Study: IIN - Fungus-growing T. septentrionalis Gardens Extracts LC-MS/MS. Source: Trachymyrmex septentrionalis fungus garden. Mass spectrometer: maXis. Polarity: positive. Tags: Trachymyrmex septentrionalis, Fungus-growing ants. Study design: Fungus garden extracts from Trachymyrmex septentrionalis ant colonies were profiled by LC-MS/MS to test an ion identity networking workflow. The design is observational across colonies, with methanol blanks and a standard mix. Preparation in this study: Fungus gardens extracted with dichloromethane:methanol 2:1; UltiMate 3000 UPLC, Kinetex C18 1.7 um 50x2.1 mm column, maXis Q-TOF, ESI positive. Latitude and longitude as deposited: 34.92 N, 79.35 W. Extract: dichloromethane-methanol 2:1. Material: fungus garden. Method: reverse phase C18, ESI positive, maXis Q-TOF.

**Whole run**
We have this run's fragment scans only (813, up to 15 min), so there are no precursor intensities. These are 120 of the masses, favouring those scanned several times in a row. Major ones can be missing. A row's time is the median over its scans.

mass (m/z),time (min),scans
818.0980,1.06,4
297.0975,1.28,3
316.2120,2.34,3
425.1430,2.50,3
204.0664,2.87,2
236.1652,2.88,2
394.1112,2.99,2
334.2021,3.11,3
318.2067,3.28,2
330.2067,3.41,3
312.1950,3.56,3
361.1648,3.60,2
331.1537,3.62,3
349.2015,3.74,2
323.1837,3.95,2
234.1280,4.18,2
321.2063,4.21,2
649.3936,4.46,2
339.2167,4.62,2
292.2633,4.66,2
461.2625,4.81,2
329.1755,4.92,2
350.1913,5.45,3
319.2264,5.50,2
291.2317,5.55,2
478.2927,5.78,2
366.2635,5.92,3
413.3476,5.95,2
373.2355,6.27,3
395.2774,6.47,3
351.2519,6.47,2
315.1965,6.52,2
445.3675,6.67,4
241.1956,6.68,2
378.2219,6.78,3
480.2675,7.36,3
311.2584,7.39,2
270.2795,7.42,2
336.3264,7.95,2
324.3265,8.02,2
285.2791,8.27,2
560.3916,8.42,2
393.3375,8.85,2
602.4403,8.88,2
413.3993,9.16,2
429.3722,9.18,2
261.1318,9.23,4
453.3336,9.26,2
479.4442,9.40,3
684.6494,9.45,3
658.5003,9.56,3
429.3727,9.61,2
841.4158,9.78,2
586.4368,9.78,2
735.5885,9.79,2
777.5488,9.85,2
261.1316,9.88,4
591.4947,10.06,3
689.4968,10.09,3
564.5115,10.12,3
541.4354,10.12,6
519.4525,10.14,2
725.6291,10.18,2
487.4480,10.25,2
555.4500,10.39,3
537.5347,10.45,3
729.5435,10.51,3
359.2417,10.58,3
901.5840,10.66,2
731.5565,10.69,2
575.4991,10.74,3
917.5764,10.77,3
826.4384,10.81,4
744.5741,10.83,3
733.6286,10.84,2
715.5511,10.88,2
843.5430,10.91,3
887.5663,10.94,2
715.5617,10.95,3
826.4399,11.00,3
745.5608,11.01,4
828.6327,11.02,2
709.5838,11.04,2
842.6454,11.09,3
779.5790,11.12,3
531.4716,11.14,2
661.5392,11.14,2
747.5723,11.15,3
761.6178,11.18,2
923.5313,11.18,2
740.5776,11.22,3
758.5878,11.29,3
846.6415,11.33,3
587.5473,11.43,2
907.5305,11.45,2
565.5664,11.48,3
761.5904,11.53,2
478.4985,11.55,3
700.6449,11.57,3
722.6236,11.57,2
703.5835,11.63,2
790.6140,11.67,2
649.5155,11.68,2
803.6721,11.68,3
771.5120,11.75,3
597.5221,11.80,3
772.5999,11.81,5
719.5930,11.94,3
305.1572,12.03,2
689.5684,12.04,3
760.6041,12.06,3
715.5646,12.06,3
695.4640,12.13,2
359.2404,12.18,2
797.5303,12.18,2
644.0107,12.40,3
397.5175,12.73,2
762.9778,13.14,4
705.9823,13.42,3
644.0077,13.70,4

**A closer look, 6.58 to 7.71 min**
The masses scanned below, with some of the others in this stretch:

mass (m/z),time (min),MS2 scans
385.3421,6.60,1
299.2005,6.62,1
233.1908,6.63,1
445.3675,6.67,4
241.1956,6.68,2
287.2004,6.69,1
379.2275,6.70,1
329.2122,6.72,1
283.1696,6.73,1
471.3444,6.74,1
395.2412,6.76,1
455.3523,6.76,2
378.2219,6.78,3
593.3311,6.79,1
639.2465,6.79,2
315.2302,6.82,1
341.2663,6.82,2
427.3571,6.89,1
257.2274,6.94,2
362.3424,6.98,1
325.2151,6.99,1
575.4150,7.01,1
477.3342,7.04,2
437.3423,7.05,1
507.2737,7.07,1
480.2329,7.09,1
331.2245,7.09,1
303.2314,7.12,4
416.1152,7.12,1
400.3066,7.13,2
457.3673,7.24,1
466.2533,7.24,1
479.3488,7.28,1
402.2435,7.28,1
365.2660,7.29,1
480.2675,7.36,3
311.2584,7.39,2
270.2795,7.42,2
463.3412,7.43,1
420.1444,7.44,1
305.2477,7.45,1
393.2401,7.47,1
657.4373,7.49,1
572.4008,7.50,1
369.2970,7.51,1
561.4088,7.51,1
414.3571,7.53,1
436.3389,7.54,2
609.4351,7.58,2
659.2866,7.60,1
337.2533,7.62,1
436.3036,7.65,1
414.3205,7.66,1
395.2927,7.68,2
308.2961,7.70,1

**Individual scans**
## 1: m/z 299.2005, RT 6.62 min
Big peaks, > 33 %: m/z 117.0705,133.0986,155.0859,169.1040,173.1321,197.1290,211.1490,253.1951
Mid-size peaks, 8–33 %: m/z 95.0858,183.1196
Composition C20H27O2+; not identified further. Some main peaks are unassigned, so the spectrum may be mixed.

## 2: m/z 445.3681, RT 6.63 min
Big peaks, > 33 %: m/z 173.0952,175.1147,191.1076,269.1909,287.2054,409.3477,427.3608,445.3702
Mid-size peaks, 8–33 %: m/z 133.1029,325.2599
Best ion formula, uncertain: C29H49O3+. A better scan would help confirm this.

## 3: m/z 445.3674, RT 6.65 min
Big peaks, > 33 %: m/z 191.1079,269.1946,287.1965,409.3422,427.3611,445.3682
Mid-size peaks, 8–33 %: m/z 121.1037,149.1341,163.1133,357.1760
Best ion formula, uncertain: C29H49O3+. A better scan would help confirm this. Some main peaks are unassigned, so the spectrum may be mixed.

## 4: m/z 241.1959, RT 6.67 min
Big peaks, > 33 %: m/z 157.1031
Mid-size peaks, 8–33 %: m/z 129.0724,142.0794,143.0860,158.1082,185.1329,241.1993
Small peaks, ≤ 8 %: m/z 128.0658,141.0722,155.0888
Best ion formula, uncertain: C18H25+. Possibly formed in the source. Some main peaks are unassigned, so the spectrum may be mixed.

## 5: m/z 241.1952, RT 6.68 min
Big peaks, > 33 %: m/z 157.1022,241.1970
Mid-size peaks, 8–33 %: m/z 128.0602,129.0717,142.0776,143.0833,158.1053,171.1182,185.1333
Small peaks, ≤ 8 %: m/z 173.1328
Composition C18H25+; not identified further.
Fragment ions: 157.1022 C12H13+ loss of C6H12 | 171.1182 C13H15+ loss of C5H10 | 173.1328 C13H17+ loss of C5H8 | 185.1333 C14H17+ loss of C4H8 | 241.1970 C18H25+ (precursor)

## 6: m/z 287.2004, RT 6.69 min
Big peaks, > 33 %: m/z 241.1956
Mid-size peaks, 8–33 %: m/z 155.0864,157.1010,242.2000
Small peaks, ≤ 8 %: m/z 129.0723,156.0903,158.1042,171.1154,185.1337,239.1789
Best ion formula, uncertain: C19H27O2+.
Fragment ions: 155.0864 C12H11+ | 157.1010 C12H13+ | 185.1337 C14H17+ | 239.1789 C18H23+ loss of CH4O2 | 241.1956 C18H25+ loss of CH2O2

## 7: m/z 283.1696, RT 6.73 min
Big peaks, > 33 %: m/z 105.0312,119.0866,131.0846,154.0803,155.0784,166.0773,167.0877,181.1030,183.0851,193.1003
Best ion formula, uncertain: C19H23O2+. Some main peaks are unassigned, so the spectrum may be mixed.

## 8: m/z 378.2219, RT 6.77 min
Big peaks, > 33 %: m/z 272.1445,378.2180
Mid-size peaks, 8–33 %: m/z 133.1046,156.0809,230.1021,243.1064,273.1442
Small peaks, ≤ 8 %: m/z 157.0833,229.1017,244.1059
By mass alone: 156.0809 C11H10N+.

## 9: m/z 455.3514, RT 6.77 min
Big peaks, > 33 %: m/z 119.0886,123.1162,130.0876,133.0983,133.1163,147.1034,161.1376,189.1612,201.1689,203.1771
Composition C30H47O3+; not identified further. Some main peaks are unassigned, so the spectrum may be mixed.

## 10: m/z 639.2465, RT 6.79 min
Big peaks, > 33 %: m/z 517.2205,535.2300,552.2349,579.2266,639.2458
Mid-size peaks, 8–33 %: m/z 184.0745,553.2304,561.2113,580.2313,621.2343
Candidate ion formulas, none certain: C35H35N4O8+ 0.09. Precursor loses H2O to 621.2343, C2H4O2 to 579.2266.

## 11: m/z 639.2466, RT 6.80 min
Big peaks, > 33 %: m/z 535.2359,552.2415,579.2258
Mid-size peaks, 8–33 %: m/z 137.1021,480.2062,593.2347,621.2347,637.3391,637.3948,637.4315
C35H35N4O8+; most likely C35H34N4O8 as [M+H]+. No structure assigned. A better scan would help confirm this.
Fragment ions: 480.2062 C33H26N3O+ | 552.2415 C34H34NO6+ loss of CHN3O2 | 579.2258 C33H31N4O6+ loss of C2H4O2 | 593.2347 C34H33N4O6+ loss of CH2O2 | 621.2347 C35H33N4O7+ loss of H2O

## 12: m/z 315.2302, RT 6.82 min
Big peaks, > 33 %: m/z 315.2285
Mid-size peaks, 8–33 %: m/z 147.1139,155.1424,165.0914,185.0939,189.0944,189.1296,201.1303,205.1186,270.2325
Not annotated.

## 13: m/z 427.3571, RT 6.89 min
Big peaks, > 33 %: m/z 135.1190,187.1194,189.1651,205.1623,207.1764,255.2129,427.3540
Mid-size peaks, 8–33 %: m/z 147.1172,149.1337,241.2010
Best ion formula, uncertain: C29H47O2+. Some main peaks are unassigned, so the spectrum may be mixed.

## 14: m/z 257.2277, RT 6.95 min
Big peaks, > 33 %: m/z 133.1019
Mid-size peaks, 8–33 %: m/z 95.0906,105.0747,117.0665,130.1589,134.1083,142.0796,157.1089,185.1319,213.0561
By mass alone: 133.1019 C10H13+.

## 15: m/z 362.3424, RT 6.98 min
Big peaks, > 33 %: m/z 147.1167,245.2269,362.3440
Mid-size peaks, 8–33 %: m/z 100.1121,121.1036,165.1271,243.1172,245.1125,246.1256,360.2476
Best ion formula, uncertain: C24H44NO+. Some main peaks are unassigned, so the spectrum may be mixed.

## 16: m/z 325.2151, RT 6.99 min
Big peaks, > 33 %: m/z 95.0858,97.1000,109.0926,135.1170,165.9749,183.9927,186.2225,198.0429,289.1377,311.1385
Composition C20H30NaO2+; not identified further. Another ion of the same compound would help confirm this. Some main peaks are unassigned, so the spectrum may be mixed.

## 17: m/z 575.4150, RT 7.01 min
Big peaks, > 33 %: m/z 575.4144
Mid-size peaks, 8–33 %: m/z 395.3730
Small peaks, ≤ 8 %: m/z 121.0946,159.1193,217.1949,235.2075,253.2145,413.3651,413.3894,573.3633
Precursor loses C6H10O5 to 413.3651.

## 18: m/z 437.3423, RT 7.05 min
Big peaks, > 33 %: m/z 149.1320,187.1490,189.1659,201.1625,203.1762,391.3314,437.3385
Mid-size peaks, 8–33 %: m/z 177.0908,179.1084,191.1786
Composition C30H45O2+; not identified further.

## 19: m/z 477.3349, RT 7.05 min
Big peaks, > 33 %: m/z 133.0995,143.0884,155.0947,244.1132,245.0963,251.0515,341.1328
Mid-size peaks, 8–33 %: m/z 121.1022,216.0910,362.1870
By mass alone: 121.1022 C9H13+.

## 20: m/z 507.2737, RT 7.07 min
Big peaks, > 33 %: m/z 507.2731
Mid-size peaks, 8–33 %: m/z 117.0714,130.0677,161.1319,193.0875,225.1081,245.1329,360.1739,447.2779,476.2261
Best ion formula, uncertain: C29H40NaO6+. Another ion of the same compound would help confirm this.

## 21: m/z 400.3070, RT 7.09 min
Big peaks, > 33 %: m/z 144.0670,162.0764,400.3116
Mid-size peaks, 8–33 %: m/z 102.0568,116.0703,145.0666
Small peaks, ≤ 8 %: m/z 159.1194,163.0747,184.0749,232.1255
C22H42NO5+; most likely C22H41NO5 as [M+H]+. No structure assigned.

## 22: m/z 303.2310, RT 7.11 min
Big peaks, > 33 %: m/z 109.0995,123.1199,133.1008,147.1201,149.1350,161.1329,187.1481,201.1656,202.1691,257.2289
Composition C20H31O2+; not identified further. Some main peaks are unassigned, so the spectrum may be mixed.

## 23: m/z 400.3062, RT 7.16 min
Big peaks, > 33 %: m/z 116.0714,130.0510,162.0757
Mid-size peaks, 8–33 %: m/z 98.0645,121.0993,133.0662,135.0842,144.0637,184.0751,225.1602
Composition C22H42NO5+; not identified further.
Ranked candidates for C22H41NO5 [M+H]+: 2-(hexadecanoylamino)-5-methoxy-5-oxopentanoic acid, CCCCCCCCCCCCCCCC(=O)NC(CCC(=O)OC)C(=O)O: 0.15 | 4-(hexadecanoylamino)-5-methoxy-5-oxopentanoic acid, CCCCCCCCCCCCCCCC(=O)NC(CCC(=O)O)C(=O)OC: 0.14 | none of these: 0.71
Fragment ions: 116.0714 C5H10NO2+ | 130.0510 C5H8NO3+ | 162.0757 C6H12NO4+

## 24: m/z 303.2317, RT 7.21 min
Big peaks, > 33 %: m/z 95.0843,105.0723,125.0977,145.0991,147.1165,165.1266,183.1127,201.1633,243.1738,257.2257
Composition C20H31O2+; not identified further. Some main peaks are unassigned, so the spectrum may be mixed.

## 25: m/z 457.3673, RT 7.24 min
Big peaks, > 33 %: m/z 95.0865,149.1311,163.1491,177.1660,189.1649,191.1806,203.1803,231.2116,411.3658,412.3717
C30H49O3+; most likely C30H48O3 as [M+H]+. No structure assigned. Likely class: Prenol lipids.
Fragment ions: 95.0865 C7H11+ | 149.1311 C11H17+ | 163.1491 C12H19+ | 189.1649 C14H21+ | 191.1806 C14H23+ | 203.1803 C15H23+ | 231.2116 C17H27+

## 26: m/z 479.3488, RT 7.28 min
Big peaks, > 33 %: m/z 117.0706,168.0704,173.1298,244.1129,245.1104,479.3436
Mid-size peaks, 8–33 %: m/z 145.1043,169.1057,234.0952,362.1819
Comes out with scan 25, and the two masses fit one molecule, C30H48O3, as [M+H]+ there and [M+Na]+ here. That would make the ion C30H48NaO3+.

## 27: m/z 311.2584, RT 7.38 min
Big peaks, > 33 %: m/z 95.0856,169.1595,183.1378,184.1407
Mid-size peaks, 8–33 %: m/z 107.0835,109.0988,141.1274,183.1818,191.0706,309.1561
Composition C19H35O3+; not identified further. Some main peaks are unassigned, so the spectrum may be mixed.

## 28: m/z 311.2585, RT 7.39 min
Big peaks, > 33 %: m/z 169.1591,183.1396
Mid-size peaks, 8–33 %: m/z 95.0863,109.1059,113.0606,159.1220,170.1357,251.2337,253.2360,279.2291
Best ion formula, uncertain: C19H35O3+.

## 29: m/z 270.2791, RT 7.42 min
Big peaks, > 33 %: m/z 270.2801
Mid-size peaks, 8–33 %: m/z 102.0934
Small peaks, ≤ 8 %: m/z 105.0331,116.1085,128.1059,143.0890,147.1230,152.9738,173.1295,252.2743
Best ion formula, uncertain: C17H36NO+.

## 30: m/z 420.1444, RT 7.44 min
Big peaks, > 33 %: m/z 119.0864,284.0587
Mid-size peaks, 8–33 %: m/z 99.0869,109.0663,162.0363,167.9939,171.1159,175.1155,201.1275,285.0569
By mass alone: 119.0864 C9H11+.

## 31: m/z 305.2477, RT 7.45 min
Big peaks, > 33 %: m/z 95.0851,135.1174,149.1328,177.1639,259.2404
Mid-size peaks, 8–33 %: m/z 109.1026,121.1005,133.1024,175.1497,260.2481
Composition C20H33O2+; not identified further.
Fragment ions: 95.0851 C7H11+ | 121.1005 C9H13+ | 133.1024 C10H13+ | 135.1174 C10H15+ | 149.1328 C11H17+ | 177.1639 C13H21+ | 259.2404 C19H31+ loss of CH2O2

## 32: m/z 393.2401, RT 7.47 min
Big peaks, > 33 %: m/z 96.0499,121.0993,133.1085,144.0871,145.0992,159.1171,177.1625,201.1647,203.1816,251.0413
By mass alone: 159.1171 C12H15+.

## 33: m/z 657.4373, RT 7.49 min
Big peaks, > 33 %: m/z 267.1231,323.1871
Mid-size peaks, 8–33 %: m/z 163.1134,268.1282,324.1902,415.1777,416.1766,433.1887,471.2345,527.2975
Tentatively CC(C)(C)c1cc(CCC(=O)OCC(CO)(CO)COC(=O)CCc2cc(C(C)(C)C)c(O)c(C(C)(C)C)c2)cc(C(C)(C)C)c1O (C39H60O8, [M+H]+). Likely class: Benzene and substituted derivatives.
Ranked candidates for C39H60O8 [M+H]+: CC(C)(C)c1cc(CCC(=O)OCC(CO)(CO)COC(=O)CCc2cc(C(C)(C)C)c(O)c(C(C)(C)C)c2)cc(C(C)(C)C)c1O: 0.63 | CC(C)(C)c1cc(CCC(=O)OCC(C)(COC(=O)CCc2cc(C(C)(C)C)c(O)c(C(C)(C)C)c2)C(O)O)cc(C(C)(C)C)c1O: 0.07 | none of these: 0.30
Fragment ions: 267.1231 C14H19O5+ | 323.1871 C18H27O5+ | 415.1777 C23H27O7+ | 433.1887 C23H29O8+ | 471.2345 C27H35O7+ | 527.2975 C31H43O7+

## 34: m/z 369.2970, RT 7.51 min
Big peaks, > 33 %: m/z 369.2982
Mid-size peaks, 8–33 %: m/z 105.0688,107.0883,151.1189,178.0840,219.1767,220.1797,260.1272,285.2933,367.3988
No confident match or formula.

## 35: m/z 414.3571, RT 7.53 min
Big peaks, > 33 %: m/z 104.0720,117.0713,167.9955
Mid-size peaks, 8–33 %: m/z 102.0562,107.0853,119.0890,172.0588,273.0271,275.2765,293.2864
By mass alone: 107.0853 C8H11+, 102.0562 C4H8NO2+.

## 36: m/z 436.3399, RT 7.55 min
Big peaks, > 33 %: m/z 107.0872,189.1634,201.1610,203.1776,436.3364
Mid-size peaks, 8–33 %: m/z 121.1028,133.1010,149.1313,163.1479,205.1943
By mass alone: 163.1479 C12H19+, 133.1010 C10H13+.

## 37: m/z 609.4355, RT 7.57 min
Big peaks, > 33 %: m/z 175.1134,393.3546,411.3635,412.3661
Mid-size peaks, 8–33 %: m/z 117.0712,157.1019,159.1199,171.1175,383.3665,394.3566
Best ion formula, uncertain: C35H61O8+.

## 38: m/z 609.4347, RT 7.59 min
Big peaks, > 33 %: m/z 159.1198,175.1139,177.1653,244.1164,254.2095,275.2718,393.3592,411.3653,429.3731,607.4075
Best ion formula, uncertain: C35H61O8+. A better scan would help confirm this. Some main peaks are unassigned, so the spectrum may be mixed.

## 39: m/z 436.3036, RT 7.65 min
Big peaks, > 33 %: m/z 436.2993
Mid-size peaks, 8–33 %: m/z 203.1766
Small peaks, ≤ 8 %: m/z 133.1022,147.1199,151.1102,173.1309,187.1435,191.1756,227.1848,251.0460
Best ion formula, uncertain: C23H43NNaO5+. Another ion of the same compound would help confirm this.
Fragment ions: 133.1022 C10H13+ | 151.1102 C8H16NaO+ | 436.2993 C23H43NNaO5+ (precursor)

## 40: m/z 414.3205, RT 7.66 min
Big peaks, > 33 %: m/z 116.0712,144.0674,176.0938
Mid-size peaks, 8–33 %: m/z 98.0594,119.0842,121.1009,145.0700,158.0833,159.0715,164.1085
C23H44NO5+; most likely C23H43NO5 as [M+H]+. No structure assigned. Some main peaks are unassigned, so the spectrum may be mixed.

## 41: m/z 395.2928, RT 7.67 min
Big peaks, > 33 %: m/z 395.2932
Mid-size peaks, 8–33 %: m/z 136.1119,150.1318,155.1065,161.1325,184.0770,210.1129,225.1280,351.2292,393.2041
By mass alone: 161.1325 C12H17+, 136.1119 C9H14N+.

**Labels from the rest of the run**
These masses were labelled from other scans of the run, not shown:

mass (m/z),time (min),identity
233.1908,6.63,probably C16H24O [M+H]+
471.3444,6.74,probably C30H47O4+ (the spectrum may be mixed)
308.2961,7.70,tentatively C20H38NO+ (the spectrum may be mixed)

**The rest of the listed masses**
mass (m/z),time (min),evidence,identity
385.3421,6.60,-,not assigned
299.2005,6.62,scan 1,probably C20H27O2+ (the spectrum may be mixed)
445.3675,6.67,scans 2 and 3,tentatively C29H49O3+
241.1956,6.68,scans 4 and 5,tentatively C18H25+ (the spectrum may be mixed)
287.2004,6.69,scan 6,tentatively C19H27O2+
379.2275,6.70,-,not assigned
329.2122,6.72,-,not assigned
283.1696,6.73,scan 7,tentatively C19H23O2+ (the spectrum may be mixed)
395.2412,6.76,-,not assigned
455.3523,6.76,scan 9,probably C30H47O3+ (the spectrum may be mixed)
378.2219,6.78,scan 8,not assigned
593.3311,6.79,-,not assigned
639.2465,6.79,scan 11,probably C35H34N4O8 [M+H]+
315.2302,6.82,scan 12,not assigned
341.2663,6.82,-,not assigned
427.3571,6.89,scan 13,tentatively C29H47O2+ (the spectrum may be mixed)
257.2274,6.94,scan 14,not assigned
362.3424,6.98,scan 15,tentatively C24H44NO+ (the spectrum may be mixed)
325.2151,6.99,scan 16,probably C20H30NaO2+ (the spectrum may be mixed)
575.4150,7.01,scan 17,not assigned
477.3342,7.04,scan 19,not assigned
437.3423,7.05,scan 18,probably C30H45O2+
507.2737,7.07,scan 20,tentatively C29H40NaO6+
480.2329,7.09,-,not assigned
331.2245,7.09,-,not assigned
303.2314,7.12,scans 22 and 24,probably C20H31O2+ (the spectrum may be mixed)
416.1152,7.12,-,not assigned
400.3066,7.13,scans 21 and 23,probably C22H41NO5 [M+H]+
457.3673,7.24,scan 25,probably C30H48O3 [M+H]+
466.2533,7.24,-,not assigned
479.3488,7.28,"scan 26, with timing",probably [M+Na]+ of the molecule that gives 457.3673 (C30H48O3)
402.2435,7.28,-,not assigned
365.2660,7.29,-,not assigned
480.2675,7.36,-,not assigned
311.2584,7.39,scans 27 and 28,probably C19H35O3+ (the spectrum may be mixed)
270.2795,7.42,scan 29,tentatively C17H36NO+
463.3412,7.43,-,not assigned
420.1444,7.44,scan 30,not assigned
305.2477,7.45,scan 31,C20H33O2+
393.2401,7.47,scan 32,not assigned
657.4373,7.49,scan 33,"tentatively CC(C)(C)c1cc(CCC(=O)OCC(CO)(CO)COC(=O)CCc2cc(C(C)(C)C)c(O)c(C(C)(C)C)c2)cc(C(C)(C)C)c1O, C39H60O8 [M+H]+, usually a lab contaminant"
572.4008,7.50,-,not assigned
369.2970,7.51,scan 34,not assigned
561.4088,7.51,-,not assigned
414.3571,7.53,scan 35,not assigned
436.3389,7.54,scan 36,not assigned
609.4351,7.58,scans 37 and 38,tentatively C35H61O8+
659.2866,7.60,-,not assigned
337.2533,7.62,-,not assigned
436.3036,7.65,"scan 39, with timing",probably [M+Na]+ of the molecule that gives 414.3205 (C23H43NO5)
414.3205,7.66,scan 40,probably C23H43NO5 [M+H]+ (the spectrum may be mixed)
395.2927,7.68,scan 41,not assigned

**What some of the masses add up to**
- At 7.24 min, 2 masses probably come from one molecule, C30H48O3: 457.3673 [M+H]+ and 479.3488 [M+Na]+.
- At 7.66 min, 2 masses probably come from one molecule, C23H43NO5: 414.3205 [M+H]+ and 436.3036 [M+Na]+.